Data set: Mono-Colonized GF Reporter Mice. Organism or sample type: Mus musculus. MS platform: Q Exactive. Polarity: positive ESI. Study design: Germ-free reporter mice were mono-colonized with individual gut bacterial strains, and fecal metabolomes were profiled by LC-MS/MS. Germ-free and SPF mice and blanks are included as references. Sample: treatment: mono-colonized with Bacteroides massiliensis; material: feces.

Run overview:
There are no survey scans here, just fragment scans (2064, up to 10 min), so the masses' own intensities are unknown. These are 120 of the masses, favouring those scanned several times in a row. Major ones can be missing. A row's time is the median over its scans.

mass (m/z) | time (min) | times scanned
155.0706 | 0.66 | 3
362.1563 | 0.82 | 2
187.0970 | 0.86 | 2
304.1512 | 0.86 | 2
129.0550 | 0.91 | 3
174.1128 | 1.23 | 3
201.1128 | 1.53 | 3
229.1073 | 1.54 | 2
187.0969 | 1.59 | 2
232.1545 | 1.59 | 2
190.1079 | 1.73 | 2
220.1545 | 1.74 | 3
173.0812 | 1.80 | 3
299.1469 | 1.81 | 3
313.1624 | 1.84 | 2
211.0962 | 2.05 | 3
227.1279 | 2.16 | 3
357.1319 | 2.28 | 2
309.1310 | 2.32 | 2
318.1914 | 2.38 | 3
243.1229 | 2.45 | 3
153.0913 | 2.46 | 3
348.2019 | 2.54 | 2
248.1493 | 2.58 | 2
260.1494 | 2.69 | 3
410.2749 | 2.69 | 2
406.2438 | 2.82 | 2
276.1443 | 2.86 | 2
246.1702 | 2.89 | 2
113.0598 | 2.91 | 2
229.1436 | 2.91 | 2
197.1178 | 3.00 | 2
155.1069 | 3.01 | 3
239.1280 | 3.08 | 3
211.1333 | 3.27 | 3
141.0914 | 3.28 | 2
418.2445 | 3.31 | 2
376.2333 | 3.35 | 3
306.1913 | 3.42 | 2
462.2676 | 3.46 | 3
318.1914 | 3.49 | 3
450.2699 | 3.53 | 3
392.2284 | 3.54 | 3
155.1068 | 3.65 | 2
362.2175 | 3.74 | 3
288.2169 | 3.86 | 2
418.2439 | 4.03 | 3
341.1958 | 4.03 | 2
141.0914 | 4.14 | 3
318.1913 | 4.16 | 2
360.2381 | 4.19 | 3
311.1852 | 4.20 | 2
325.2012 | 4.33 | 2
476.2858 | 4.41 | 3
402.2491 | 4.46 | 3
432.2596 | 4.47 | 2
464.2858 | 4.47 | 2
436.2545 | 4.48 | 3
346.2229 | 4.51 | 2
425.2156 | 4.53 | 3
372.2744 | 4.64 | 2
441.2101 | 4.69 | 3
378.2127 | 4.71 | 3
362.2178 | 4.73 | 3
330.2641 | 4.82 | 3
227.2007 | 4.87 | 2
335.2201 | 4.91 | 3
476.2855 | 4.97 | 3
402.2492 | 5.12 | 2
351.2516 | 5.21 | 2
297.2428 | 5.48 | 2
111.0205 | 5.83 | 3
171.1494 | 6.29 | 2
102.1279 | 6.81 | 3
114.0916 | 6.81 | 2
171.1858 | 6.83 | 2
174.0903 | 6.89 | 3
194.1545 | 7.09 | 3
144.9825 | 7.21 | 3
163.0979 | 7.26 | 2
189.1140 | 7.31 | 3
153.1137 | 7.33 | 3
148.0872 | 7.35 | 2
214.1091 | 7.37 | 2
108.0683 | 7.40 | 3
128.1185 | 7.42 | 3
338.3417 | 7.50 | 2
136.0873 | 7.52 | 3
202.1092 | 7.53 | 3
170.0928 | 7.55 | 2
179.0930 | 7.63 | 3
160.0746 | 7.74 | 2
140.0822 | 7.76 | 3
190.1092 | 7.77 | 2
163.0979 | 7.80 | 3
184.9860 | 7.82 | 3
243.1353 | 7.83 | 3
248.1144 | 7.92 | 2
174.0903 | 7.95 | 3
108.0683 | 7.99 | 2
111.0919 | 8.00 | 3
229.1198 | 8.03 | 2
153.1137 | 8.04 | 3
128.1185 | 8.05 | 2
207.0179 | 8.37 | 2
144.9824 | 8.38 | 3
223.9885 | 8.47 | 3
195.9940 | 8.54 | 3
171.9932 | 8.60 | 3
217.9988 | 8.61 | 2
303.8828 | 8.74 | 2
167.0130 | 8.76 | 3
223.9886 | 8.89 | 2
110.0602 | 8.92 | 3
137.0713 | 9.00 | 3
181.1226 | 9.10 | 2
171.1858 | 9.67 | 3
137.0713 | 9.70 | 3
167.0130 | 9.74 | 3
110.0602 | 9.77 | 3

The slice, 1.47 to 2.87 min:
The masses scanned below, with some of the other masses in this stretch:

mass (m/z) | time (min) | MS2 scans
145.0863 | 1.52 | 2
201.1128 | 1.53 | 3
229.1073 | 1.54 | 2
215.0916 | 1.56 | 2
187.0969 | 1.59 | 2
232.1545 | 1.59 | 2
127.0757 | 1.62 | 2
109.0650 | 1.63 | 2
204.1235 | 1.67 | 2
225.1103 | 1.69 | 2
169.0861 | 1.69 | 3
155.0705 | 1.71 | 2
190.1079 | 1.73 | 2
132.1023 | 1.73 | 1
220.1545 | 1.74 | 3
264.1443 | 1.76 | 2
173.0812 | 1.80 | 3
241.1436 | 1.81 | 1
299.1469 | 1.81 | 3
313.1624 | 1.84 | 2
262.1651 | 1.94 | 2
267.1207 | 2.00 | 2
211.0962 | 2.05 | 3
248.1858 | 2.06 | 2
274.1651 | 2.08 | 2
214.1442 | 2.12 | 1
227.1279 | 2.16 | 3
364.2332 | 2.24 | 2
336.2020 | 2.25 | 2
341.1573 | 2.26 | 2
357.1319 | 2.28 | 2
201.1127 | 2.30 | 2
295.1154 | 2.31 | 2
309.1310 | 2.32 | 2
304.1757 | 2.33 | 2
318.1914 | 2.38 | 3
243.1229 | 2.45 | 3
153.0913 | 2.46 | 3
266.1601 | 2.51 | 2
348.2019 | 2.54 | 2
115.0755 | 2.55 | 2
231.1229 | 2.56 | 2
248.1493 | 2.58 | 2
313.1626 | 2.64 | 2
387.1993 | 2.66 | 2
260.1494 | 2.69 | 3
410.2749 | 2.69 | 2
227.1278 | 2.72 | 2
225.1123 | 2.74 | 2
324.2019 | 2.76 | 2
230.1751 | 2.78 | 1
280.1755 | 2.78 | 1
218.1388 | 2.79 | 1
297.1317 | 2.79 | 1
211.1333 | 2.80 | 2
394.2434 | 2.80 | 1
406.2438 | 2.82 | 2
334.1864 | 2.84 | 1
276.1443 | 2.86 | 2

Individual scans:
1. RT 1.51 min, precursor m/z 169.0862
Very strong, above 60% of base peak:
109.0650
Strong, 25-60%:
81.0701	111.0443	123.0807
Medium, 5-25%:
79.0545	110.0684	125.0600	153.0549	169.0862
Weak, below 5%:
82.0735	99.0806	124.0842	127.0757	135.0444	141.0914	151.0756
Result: The ion is C9H13O3+. Estimated probability 1.00.
Fragment ions: 169.0862 precursor; 153.0549 C8H9O3+ (CH4 lost); 135.0444 C8H7O2+; 125.0600 C7H9O2+ (C2H4O lost); 111.0443 C6H7O2+ (C3H6O lost); 109.0650 C7H9O+ (C2H4O2 lost); 81.0701 C6H9+ (C3H4O3 lost); 79.0545 C6H7+ (C3H6O3 lost)

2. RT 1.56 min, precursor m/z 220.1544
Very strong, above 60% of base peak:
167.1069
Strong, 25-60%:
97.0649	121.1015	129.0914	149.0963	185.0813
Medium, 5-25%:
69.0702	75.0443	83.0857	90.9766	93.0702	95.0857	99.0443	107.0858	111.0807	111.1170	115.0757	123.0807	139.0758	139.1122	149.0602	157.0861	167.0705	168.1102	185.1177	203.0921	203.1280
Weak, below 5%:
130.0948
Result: C10H22NO4+; most likely C10H18O4 as [M+NH4]+. No structure assigned. Estimated probability 0.99.
Fragment ions: 203.1280 C10H19O4+ (NH3 lost); 185.1177 C10H17O3+ (H2O + NH3 lost); 167.1069 C10H15O2+ (2 H2O + NH3 lost); 157.0861 C8H13O3+; 149.0963 C10H13O+; 139.1122 C9H15O+; 139.0758 C8H11O2+; 129.0914 C7H13O2+ (C3H9NO2 lost); 115.0757 C6H11O2+; 111.1170 C8H15+; 111.0807 C7H11O+; 107.0858 C8H11+; 99.0443 C5H7O2+; 97.0649 C6H9O+; 95.0857 C7H11+; 93.0702 C7H9+; 83.0857 C6H11+; 75.0443 C3H7O2+; 69.0702 C5H9+

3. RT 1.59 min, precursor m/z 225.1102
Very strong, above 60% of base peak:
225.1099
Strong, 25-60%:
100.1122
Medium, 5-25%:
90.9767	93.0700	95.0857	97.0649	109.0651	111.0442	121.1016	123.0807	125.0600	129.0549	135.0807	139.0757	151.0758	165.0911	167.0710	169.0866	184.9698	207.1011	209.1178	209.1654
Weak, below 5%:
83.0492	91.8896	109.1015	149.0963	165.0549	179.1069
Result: Elutes with scan 2, and together they fit one molecule, C10H18O4, as [M+NH4]+ there and [M+Na]+ here. Going by this scan only: By mass alone: 129.0549 C6H9O3+, 109.1015 C8H13+, 97.0649 C6H9O+, 95.0857 C7H11+, 83.0492 C5H7O+.

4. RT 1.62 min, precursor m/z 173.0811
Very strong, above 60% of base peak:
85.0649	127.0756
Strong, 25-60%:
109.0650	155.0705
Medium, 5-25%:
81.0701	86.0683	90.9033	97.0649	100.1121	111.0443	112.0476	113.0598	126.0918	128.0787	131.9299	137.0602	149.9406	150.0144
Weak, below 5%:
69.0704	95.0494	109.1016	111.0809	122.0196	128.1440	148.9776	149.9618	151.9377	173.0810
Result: The ion is C8H13O4+. Estimated probability 1.00.
Fragment ions: 173.0810 precursor; 155.0705 C8H11O3+ (H2O lost); 137.0602 C8H9O2+ (2 H2O lost); 127.0756 C7H11O2+ (CH2O2 lost); 113.0598 C6H9O2+ (C2H4O2 lost); 111.0443 C6H7O2+ (C2H6O2 lost); 109.0650 C7H9O+ (CH2O2 + H2O lost); 97.0649 C6H9O+ (C2H4O3 lost); 95.0494 C6H7O+ (C2H6O3 lost); 85.0649 C5H9O+ (C3H4O3 lost); 81.0701 C6H9+ (C2H4O4 lost); 69.0704 C5H9+

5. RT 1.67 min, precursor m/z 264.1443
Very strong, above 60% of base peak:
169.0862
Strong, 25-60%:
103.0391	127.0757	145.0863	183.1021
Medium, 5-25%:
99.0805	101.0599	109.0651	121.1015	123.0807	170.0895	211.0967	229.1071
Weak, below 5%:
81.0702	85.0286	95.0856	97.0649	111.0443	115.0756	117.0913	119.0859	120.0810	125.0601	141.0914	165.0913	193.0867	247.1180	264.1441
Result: The ion is C11H22NO6+. Estimated probability 0.99.
Fragment ions: 264.1441 precursor; 247.1180 C11H19O6+ (NH3 lost); 229.1071 C11H17O5+ (H2O + NH3 lost); 211.0967 C11H15O4+ (2 H2O + NH3 lost); 183.1021 C10H15O3+; 169.0862 C9H13O3+; 145.0863 C7H13O3+; 127.0757 C7H11O2+; 119.0859 C9H11+; 109.0651 C7H9O+; 103.0391 C4H7O3+; 101.0599 C5H9O2+; 99.0805 C6H11O+; 85.0286 C4H5O2+

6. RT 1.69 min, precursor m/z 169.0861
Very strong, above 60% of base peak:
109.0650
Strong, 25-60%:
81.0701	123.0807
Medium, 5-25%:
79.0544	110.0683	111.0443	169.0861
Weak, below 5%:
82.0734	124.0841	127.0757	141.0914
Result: Level 3: related to the [M+H]+ ion of 4-hydroxy-3-methylbenzoic acid, Cc1cc(C(=O)O)ccc1O, with +CH4 (+16.0313 Da). That gives C9H12O3 ([M+H]+). The link is tentative.
Fragment ions: 169.0861 precursor; 141.0914 C8H13O2+ (CO lost); 127.0757 C7H11O2+ (C2H2O lost); 111.0443 C6H7O2+ (C3H6O lost); 109.0650 C7H9O+ (C2H4O2 lost); 81.0701 C6H9+ (C3H4O3 lost); 79.0544 C6H7+ (C3H6O3 lost)

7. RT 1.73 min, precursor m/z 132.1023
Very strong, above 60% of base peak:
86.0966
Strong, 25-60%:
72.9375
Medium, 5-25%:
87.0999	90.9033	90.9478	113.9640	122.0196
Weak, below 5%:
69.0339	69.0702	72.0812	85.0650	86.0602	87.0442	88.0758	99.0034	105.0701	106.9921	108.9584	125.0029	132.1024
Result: C6H14NO2+; most likely C6H13NO2 as [M+H]+. No structure assigned. Estimated probability 0.99.
Structure candidates for C6H13NO2 [M+H]+, most likely first: Leucine, CC(C)CC(N)C(=O)O: 0.29; Isoleucine, CCC(C)C(N)C(=O)O: 0.12; Norleucine, CCCCC(N)C(=O)O: 0.05; something else: 0.54
Fragment ions: 132.1024 precursor; 86.0966 C5H12N+ (CH2O2 lost)

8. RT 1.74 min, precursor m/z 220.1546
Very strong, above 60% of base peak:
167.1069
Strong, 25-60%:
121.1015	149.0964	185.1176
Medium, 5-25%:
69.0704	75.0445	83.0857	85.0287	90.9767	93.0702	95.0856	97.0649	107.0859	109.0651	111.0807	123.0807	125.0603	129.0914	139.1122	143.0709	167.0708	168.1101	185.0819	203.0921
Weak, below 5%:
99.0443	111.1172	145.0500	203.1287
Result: C10H22NO4+; most likely C10H18O4 as [M+NH4]+. No structure assigned. Estimated probability 0.97.
Fragment ions: 203.1287 C10H19O4+ (NH3 lost); 185.1176 C10H17O3+ (H2O + NH3 lost); 167.1069 C10H15O2+ (2 H2O + NH3 lost); 149.0964 C10H13O+; 143.0709 C7H11O3+; 139.1122 C9H15O+; 129.0914 C7H13O2+ (C3H9NO2 lost); 125.0603 C7H9O2+; 111.1172 C8H15+; 111.0807 C7H11O+; 109.0651 C7H9O+; 107.0859 C8H11+; 99.0443 C5H7O2+; 97.0649 C6H9O+; 95.0856 C7H11+; 93.0702 C7H9+; 85.0287 C4H5O2+; 83.0857 C6H11+; 75.0445 C3H7O2+; 69.0704 C5H9+

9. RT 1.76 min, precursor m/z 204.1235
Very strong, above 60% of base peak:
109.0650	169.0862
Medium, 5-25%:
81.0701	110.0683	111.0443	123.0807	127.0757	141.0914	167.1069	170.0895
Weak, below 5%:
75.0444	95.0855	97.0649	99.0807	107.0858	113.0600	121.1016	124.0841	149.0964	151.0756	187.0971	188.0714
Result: C9H18NO4+; most likely C9H14O4 as [M+NH4]+. No structure assigned. Estimated probability 0.96.
Structure candidates for C9H14O4 [M+NH4]+, most likely first: 3-(2,2-dimethyl-5-oxooxolan-3-yl)propanoic acid, CC1(C)OC(=O)CC1CCC(=O)O: 0.06; 3-hydroxy-5,5-dimethyl-3-(2-oxopropyl)oxolan-2-one, CC(=O)CC1(O)CC(C)(C)OC1=O: 0.04; something else: 0.90
Fragment ions: 169.0862 C9H13O3+ (H2O + NH3 lost); 141.0914 C8H13O2+ (CH5NO2 lost); 127.0757 C7H11O2+ (C2H7NO2 lost); 111.0443 C6H7O2+; 109.0650 C7H9O+; 81.0701 C6H9+

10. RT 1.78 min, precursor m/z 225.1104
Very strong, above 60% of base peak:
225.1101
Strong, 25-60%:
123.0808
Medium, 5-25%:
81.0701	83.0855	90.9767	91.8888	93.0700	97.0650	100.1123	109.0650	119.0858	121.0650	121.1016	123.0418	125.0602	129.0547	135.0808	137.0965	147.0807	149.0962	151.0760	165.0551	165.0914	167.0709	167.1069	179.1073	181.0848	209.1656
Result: This mass peaks at the same time as that of scan 2, and together they fit one molecule, C10H18O4, as [M+NH4]+ there and [M+Na]+ here. The ion is then C10H18NaO4+.
Fragment ions: 225.1101 precursor; 181.0848 C8H14NaO3+ (C2H4O lost); 167.1069 C10H15O2+; 165.0914 C10H13O2+; 151.0760 C9H11O2+; 149.0962 C10H13O+; 147.0807 C10H11O+; 135.0808 C9H11O+; 129.0547 C6H9O3+ (C4H9NaO lost); 125.0602 C7H9O2+; 123.0418 C5H8NaO2+; 121.0650 C8H9O+; 119.0858 C9H11+; 109.0650 C7H9O+; 97.0650 C6H9O+; 93.0700 C7H9+; 83.0855 C6H11+; 81.0701 C6H9+

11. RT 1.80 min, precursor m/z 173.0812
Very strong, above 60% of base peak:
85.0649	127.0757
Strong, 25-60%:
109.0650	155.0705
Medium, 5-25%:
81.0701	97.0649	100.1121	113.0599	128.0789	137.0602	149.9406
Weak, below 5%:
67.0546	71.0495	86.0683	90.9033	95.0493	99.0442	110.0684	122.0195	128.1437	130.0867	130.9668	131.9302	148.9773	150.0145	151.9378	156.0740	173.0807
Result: The ion is C8H13O4+. Estimated probability 1.00.
Fragment ions: 173.0807 precursor; 155.0705 C8H11O3+ (H2O lost); 137.0602 C8H9O2+ (2 H2O lost); 127.0757 C7H11O2+ (CH2O2 lost); 113.0599 C6H9O2+ (C2H4O2 lost); 109.0650 C7H9O+ (CH2O2 + H2O lost); 97.0649 C6H9O+ (C2H4O3 lost); 85.0649 C5H9O+ (C3H4O3 lost); 81.0701 C6H9+ (C2H4O4 lost)

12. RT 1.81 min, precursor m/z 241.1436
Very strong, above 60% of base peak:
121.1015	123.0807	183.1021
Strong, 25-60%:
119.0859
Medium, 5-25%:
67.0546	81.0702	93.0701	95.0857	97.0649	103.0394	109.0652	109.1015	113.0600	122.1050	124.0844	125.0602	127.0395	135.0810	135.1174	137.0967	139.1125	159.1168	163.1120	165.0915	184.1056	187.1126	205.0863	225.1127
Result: C13H21O4+; most likely C13H20O4 as [M+H]+. No structure assigned. Estimated probability 0.93.
Fragment ions: 225.1127 C12H17O4+ (CH4 lost); 187.1126 C13H15O+ (3 H2O lost); 183.1021 C10H15O3+ (C3H6O lost); 165.0915 C10H13O2+ (C3H8O2 lost); 163.1120 C11H15O+ (C2H6O3 lost); 159.1168 C12H15+; 139.1125 C9H15O+; 135.1174 C10H15+; 135.0810 C9H11O+; 127.0395 C6H7O3+; 125.0602 C7H9O2+; 119.0859 C9H11+; 113.0600 C6H9O2+; 109.1015 C8H13+; 109.0652 C7H9O+; 103.0394 C4H7O3+; 97.0649 C6H9O+; 95.0857 C7H11+; 93.0701 C7H9+; 81.0702 C6H9+; 67.0546 C5H7+

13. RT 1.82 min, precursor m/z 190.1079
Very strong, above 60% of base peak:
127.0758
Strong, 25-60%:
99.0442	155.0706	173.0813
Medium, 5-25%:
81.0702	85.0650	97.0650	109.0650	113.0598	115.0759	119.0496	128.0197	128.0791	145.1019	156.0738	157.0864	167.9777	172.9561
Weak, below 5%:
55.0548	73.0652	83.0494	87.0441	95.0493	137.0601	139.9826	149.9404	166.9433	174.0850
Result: The ion is C8H16NO4+. Estimated probability 1.00.
Fragment ions: 173.0813 C8H13O4+ (NH3 lost); 155.0706 C8H11O3+ (H2O + NH3 lost); 137.0601 C8H9O2+ (2 H2O + NH3 lost); 127.0758 C7H11O2+ (CH5NO2 lost); 119.0496 C8H7O+; 115.0759 C6H11O2+ (C2H5NO2 lost); 113.0598 C6H9O2+ (C2H7NO2 lost); 109.0650 C7H9O+; 99.0442 C5H7O2+ (C3H9NO2 lost); 97.0650 C6H9O+ (C2H7NO3 lost); 85.0650 C5H9O+; 81.0702 C6H9+; 55.0548 C4H7+

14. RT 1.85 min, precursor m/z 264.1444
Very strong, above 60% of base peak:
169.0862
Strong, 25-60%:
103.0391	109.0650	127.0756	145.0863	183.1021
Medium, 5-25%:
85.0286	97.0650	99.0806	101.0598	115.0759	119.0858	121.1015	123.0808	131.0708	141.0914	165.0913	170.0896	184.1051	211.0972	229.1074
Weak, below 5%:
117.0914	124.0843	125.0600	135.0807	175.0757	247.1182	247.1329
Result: The ion is C11H22NO6+. Estimated probability 0.99.
Fragment ions: 247.1182 C11H19O6+ (NH3 lost); 229.1074 C11H17O5+ (H2O + NH3 lost); 211.0972 C11H15O4+ (2 H2O + NH3 lost); 183.1021 C10H15O3+; 169.0862 C9H13O3+; 165.0913 C10H13O2+; 145.0863 C7H13O3+; 141.0914 C8H13O2+; 135.0807 C9H11O+; 131.0708 C6H11O3+; 127.0756 C7H11O2+; 125.0600 C7H9O2+; 119.0858 C9H11+; 117.0914 C6H13O2+; 115.0759 C6H11O2+; 109.0650 C7H9O+; 103.0391 C4H7O3+; 101.0598 C5H9O2+; 99.0806 C6H11O+; 97.0650 C6H9O+; 85.0286 C4H5O2+

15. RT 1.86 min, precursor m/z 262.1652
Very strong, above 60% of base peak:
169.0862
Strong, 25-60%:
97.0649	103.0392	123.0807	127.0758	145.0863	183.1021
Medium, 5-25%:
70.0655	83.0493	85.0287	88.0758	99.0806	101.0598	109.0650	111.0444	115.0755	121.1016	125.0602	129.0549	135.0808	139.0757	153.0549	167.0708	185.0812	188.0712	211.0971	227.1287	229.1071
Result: C12H24NO5+; most likely C12H20O5 as [M+NH4]+. No structure assigned. Estimated probability 0.97.
Fragment ions: 227.1287 C12H19O4+ (H2O + NH3 lost); 185.0812 C9H13O4+; 183.1021 C10H15O3+; 169.0862 C9H13O3+; 167.0708 C9H11O3+; 145.0863 C7H13O3+; 139.0757 C8H11O2+; 135.0808 C9H11O+; 129.0549 C6H9O3+; 127.0758 C7H11O2+; 125.0602 C7H9O2+; 115.0755 C6H11O2+; 111.0444 C6H7O2+; 109.0650 C7H9O+; 103.0392 C4H7O3+; 101.0598 C5H9O2+; 99.0806 C6H11O+; 97.0649 C6H9O+; 85.0287 C4H5O2+; 83.0493 C5H7O+

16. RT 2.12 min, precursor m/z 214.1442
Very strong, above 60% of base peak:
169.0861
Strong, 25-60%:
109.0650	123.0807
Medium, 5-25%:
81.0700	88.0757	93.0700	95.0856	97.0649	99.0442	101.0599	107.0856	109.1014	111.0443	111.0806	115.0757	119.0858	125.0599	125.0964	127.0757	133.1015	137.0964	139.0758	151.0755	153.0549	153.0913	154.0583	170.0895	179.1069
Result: The ion is C11H20NO3+. Estimated probability 0.99.
Fragment ions: 179.1069 C11H15O2+ (H2O + NH3 lost); 169.0861 C9H13O3+ (C2H7N lost); 153.0913 C9H13O2+ (C2H7NO lost); 151.0755 C9H11O2+; 139.0758 C8H11O2+ (C3H9NO lost); 133.1015 C10H13+; 127.0757 C7H11O2+ (C4H9NO lost); 125.0964 C8H13O+ (C3H7NO2 lost); 125.0599 C7H9O2+ (C4H11NO lost); 119.0858 C9H11+; 115.0757 C6H11O2+ (C5H9NO lost); 111.0806 C7H11O+; 111.0443 C6H7O2+; 109.1014 C8H13+; 109.0650 C7H9O+; 107.0856 C8H11+; 101.0599 C5H9O2+; 99.0442 C5H7O2+; 97.0649 C6H9O+; 95.0856 C7H11+; 93.0700 C7H9+; 81.0700 C6H9+

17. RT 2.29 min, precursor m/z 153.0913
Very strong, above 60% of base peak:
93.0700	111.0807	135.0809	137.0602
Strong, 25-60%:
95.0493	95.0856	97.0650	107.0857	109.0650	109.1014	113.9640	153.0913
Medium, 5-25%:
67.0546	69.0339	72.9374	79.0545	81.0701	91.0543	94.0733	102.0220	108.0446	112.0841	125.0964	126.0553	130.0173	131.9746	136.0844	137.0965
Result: The ion is C9H13O2+. Estimated probability 0.99.
Fragment ions: 153.0913 precursor; 137.0602 C8H9O2+ (CH4 lost); 135.0809 C9H11O+ (H2O lost); 125.0964 C8H13O+ (CO lost); 111.0807 C7H11O+ (C2H2O lost); 109.1014 C8H13+ (CO2 lost); 109.0650 C7H9O+ (C2H4O lost); 107.0857 C8H11+ (CH2O2 lost); 97.0650 C6H9O+ (C3H4O lost); 95.0856 C7H11+ (C2H2O2 lost); 95.0493 C6H7O+ (C3H6O lost); 93.0700 C7H9+ (C2H4O2 lost); 91.0543 C7H7+ (C2H6O2 lost); 81.0701 C6H9+ (C3H4O2 lost); 79.0545 C6H7+ (C3H6O2 lost); 69.0339 C4H5O+ (C5H8O lost); 67.0546 C5H7+ (C4H6O2 lost)

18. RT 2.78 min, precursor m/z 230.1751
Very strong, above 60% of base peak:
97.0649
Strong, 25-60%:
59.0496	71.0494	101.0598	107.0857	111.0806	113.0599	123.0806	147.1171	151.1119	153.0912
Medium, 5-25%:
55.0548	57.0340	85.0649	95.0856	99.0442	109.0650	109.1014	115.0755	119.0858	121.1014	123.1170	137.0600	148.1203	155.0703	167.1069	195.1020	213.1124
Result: C12H24NO3+; most likely C12H20O3 as [M+NH4]+. No structure assigned. Estimated probability 0.91.
Fragment ions: 167.1069 C10H15O2+; 153.0912 C9H13O2+; 151.1119 C10H15O+; 147.1171 C11H15+; 123.1170 C9H15+; 119.0858 C9H11+; 115.0755 C6H11O2+; 113.0599 C6H9O2+; 111.0806 C7H11O+; 109.1014 C8H13+; 109.0650 C7H9O+; 107.0857 C8H11+; 101.0598 C5H9O2+; 99.0442 C5H7O2+; 97.0649 C6H9O+; 95.0856 C7H11+; 85.0649 C5H9O+; 71.0494 C4H7O+; 59.0496 C3H7O+; 57.0340 C3H5O+; 55.0548 C4H7+

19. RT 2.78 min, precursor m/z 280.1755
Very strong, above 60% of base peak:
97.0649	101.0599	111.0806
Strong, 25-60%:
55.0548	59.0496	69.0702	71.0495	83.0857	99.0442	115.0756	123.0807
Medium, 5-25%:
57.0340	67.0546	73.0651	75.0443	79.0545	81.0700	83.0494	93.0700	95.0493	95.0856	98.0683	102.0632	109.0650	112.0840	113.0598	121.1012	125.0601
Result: C12H26NO6+; most likely C12H22O6 as [M+NH4]+. No structure assigned. Estimated probability 0.98.
Fragment ions: 125.0601 C7H9O2+; 115.0756 C6H11O2+; 113.0598 C6H9O2+; 111.0806 C7H11O+; 109.0650 C7H9O+; 101.0599 C5H9O2+; 99.0442 C5H7O2+; 97.0649 C6H9O+; 95.0856 C7H11+; 95.0493 C6H7O+; 93.0700 C7H9+; 83.0857 C6H11+; 83.0494 C5H7O+; 81.0700 C6H9+; 79.0545 C6H7+; 75.0443 C3H7O2+; 73.0651 C4H9O+; 71.0495 C4H7O+; 69.0702 C5H9+; 67.0546 C5H7+; 59.0496 C3H7O+; 57.0340 C3H5O+; 55.0548 C4H7+

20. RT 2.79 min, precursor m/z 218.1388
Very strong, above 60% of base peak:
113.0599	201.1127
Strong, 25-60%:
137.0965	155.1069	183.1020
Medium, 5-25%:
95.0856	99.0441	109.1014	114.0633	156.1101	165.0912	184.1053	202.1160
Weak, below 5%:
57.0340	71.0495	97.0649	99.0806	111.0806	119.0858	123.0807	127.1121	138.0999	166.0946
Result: The ion is C10H20NO4+. Estimated probability 1.00.
Fragment ions: 201.1127 C10H17O4+ (NH3 lost); 183.1020 C10H15O3+ (H2O + NH3 lost); 165.0912 C10H13O2+ (2 H2O + NH3 lost); 155.1069 C9H15O2+ (CH5NO2 lost); 127.1121 C8H15O+ (C2H5NO3 lost); 113.0599 C6H9O2+; 109.1014 C8H13+; 99.0441 C5H7O2+; 95.0856 C7H11+

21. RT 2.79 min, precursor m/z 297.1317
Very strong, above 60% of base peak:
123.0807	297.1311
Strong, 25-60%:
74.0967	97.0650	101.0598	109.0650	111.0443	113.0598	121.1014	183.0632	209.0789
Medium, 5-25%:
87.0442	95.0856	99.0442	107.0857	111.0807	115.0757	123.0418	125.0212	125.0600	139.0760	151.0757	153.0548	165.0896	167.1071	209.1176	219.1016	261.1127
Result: The ion is C13H22NaO6+. This ion alone may not settle the call. Estimated probability 0.97.
Fragment ions: 297.1311 precursor; 219.1016 C13H15O3+; 209.1176 C12H17O3+; 209.0789 C9H14NaO4+ (C4H8O2 lost); 183.0632 C7H12NaO4+; 167.1071 C10H15O2+; 165.0896 C8H14NaO2+; 153.0548 C8H9O3+; 151.0757 C9H11O2+; 139.0760 C8H11O2+; 125.0600 C7H9O2+; 125.0212 C4H6NaO3+; 123.0418 C5H8NaO2+; 115.0757 C6H11O2+; 113.0598 C6H9O2+; 111.0807 C7H11O+; 111.0443 C6H7O2+; 109.0650 C7H9O+; 107.0857 C8H11+; 101.0598 C5H9O2+; 99.0442 C5H7O2+; 97.0650 C6H9O+; 95.0856 C7H11+; 87.0442 C4H7O2+

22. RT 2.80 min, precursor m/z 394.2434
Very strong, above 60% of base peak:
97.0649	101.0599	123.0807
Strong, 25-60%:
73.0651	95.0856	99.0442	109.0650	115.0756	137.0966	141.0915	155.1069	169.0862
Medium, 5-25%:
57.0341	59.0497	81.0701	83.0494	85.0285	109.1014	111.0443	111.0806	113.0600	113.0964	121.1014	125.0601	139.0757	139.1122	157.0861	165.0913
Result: C18H36NO8+; most likely C18H32O8 as [M+NH4]+. No structure assigned. Estimated probability 0.99.
Fragment ions: 169.0862 C9H13O3+; 165.0913 C10H13O2+; 157.0861 C8H13O3+; 155.1069 C9H15O2+; 141.0915 C8H13O2+; 139.1122 C9H15O+; 139.0757 C8H11O2+; 125.0601 C7H9O2+; 115.0756 C6H11O2+; 113.0964 C7H13O+; 113.0600 C6H9O2+; 111.0806 C7H11O+; 111.0443 C6H7O2+; 109.1014 C8H13+; 109.0650 C7H9O+; 101.0599 C5H9O2+; 99.0442 C5H7O2+; 97.0649 C6H9O+; 95.0856 C7H11+; 85.0285 C4H5O2+; 83.0494 C5H7O+; 81.0701 C6H9+; 73.0651 C4H9O+; 59.0497 C3H7O+; 57.0341 C3H5O+

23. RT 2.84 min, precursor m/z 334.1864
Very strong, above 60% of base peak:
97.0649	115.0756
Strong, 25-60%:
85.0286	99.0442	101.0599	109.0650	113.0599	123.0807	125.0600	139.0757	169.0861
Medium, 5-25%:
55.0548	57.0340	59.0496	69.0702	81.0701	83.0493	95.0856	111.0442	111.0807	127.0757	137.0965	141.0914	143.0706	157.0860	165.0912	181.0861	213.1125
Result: C15H28NO7+; most likely C15H24O7 as [M+NH4]+. No structure assigned. Estimated probability 0.91.
Fragment ions: 213.1125 C11H17O4+; 181.0861 C10H13O3+; 169.0861 C9H13O3+; 165.0912 C10H13O2+; 157.0860 C8H13O3+; 143.0706 C7H11O3+; 141.0914 C8H13O2+; 139.0757 C8H11O2+; 127.0757 C7H11O2+; 125.0600 C7H9O2+; 115.0756 C6H11O2+; 113.0599 C6H9O2+; 111.0807 C7H11O+; 111.0442 C6H7O2+; 109.0650 C7H9O+; 101.0599 C5H9O2+; 99.0442 C5H7O2+; 97.0649 C6H9O+; 95.0856 C7H11+; 85.0286 C4H5O2+; 83.0493 C5H7O+; 81.0701 C6H9+; 69.0702 C5H9+; 59.0496 C3H7O+; 57.0340 C3H5O+; 55.0548 C4H7+

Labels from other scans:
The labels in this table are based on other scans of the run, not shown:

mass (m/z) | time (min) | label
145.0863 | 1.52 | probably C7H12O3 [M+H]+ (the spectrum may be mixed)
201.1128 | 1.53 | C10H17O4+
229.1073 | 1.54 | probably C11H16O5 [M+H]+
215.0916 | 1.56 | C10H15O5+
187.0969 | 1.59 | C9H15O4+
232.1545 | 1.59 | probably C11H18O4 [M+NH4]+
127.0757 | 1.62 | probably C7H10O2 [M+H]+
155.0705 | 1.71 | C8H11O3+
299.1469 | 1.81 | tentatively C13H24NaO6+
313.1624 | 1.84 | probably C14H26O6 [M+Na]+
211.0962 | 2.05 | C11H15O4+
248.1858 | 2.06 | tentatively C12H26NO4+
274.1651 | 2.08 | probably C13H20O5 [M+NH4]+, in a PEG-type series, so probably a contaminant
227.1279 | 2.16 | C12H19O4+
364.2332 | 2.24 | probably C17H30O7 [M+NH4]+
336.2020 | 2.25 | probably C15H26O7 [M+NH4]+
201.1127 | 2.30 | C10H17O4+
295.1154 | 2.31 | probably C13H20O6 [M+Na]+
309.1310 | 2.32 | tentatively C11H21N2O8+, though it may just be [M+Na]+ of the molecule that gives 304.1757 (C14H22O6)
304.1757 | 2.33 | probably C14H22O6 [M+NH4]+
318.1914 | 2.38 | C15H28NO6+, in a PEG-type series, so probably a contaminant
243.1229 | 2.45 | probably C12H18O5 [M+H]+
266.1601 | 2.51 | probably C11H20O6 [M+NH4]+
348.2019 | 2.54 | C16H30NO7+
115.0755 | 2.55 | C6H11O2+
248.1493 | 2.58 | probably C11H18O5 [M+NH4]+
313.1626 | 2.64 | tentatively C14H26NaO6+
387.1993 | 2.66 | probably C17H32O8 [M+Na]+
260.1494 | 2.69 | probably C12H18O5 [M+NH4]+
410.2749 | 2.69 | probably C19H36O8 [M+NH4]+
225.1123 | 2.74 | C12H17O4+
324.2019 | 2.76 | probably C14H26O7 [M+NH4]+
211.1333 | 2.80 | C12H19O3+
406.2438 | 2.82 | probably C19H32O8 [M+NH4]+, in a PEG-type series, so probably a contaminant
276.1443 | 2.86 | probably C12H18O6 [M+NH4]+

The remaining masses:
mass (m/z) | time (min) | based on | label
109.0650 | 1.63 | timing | probably [M+H-H2O]+ of the molecule that gives 127.0757 (C7H10O2)
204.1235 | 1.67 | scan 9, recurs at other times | probably C9H14O4 [M+NH4]+ (perhaps background, or a peak's tail)
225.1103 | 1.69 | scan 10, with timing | probably [M+Na]+ of the molecule that gives 220.1545 (C10H18O4)
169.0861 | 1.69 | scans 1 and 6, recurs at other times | probably C9H12O3 [M+H]+ (perhaps background, or a peak's tail)
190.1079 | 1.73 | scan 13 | C8H16NO4+
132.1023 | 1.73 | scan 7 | probably C6H13NO2 [M+H]+
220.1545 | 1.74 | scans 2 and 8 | probably C10H18O4 [M+NH4]+
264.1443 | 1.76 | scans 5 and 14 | C11H22NO6+
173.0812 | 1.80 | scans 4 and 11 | C8H13O4+
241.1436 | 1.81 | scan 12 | probably C13H20O4 [M+H]+
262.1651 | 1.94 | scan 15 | probably C12H20O5 [M+NH4]+, in a PEG-type series, so probably a contaminant
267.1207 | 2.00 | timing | probably [M+Na]+ of the molecule that gives 262.1651 (C12H20O5), in a PEG-type series, so probably a contaminant
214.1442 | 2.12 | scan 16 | C11H20NO3+
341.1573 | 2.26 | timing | probably [M+Na]+ of the molecule that gives 336.2020 (C15H26O7)
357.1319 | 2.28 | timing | probably [M+K]+ of the molecule that gives 336.2020 (C15H26O7)
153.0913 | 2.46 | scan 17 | C9H13O2+
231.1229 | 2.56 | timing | probably [M+H-H2O]+ of the molecule that gives 266.1601 (C11H20O6)
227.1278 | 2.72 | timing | probably [M+H-2H2O]+ of the molecule that gives 280.1755 (C12H22O6)
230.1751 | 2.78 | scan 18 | probably C12H20O3 [M+NH4]+
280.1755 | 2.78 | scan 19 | probably C12H22O6 [M+NH4]+
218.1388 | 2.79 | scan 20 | C10H20NO4+, in a PEG-type series, so probably a contaminant
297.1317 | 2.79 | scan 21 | probably C13H22NaO6+
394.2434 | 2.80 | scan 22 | probably C18H32O8 [M+NH4]+, in a PEG-type series, so probably a contaminant
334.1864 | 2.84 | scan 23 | probably C15H24O7 [M+NH4]+

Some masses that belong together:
- At 1.62 min, 2 masses probably come from one molecule, C7H10O2: 127.0757 [M+H]+ and 109.0650 [M+H-H2O]+.
- At 1.74 min, 2 masses probably come from one molecule, C10H18O4: 220.1545 [M+NH4]+ and 225.1103 [M+Na]+.
- At 1.94 min, 2 masses probably come from one molecule, C12H20O5, in a PEG-type series, so probably a contaminant: 262.1651 [M+NH4]+ and 267.1207 [M+Na]+.
- At 2.25 min, 3 masses probably come from one molecule, C15H26O7: 336.2020 [M+NH4]+, 341.1573 [M+Na]+ and 357.1319 [M+K]+.
- At 2.51 min, 2 masses probably come from one molecule, C11H20O6: 266.1601 [M+NH4]+ and 231.1229 [M+H-H2O]+.
- At 2.78 min, 2 masses probably come from one molecule, C12H22O6: 280.1755 [M+NH4]+ and 227.1278 [M+H-2H2O]+.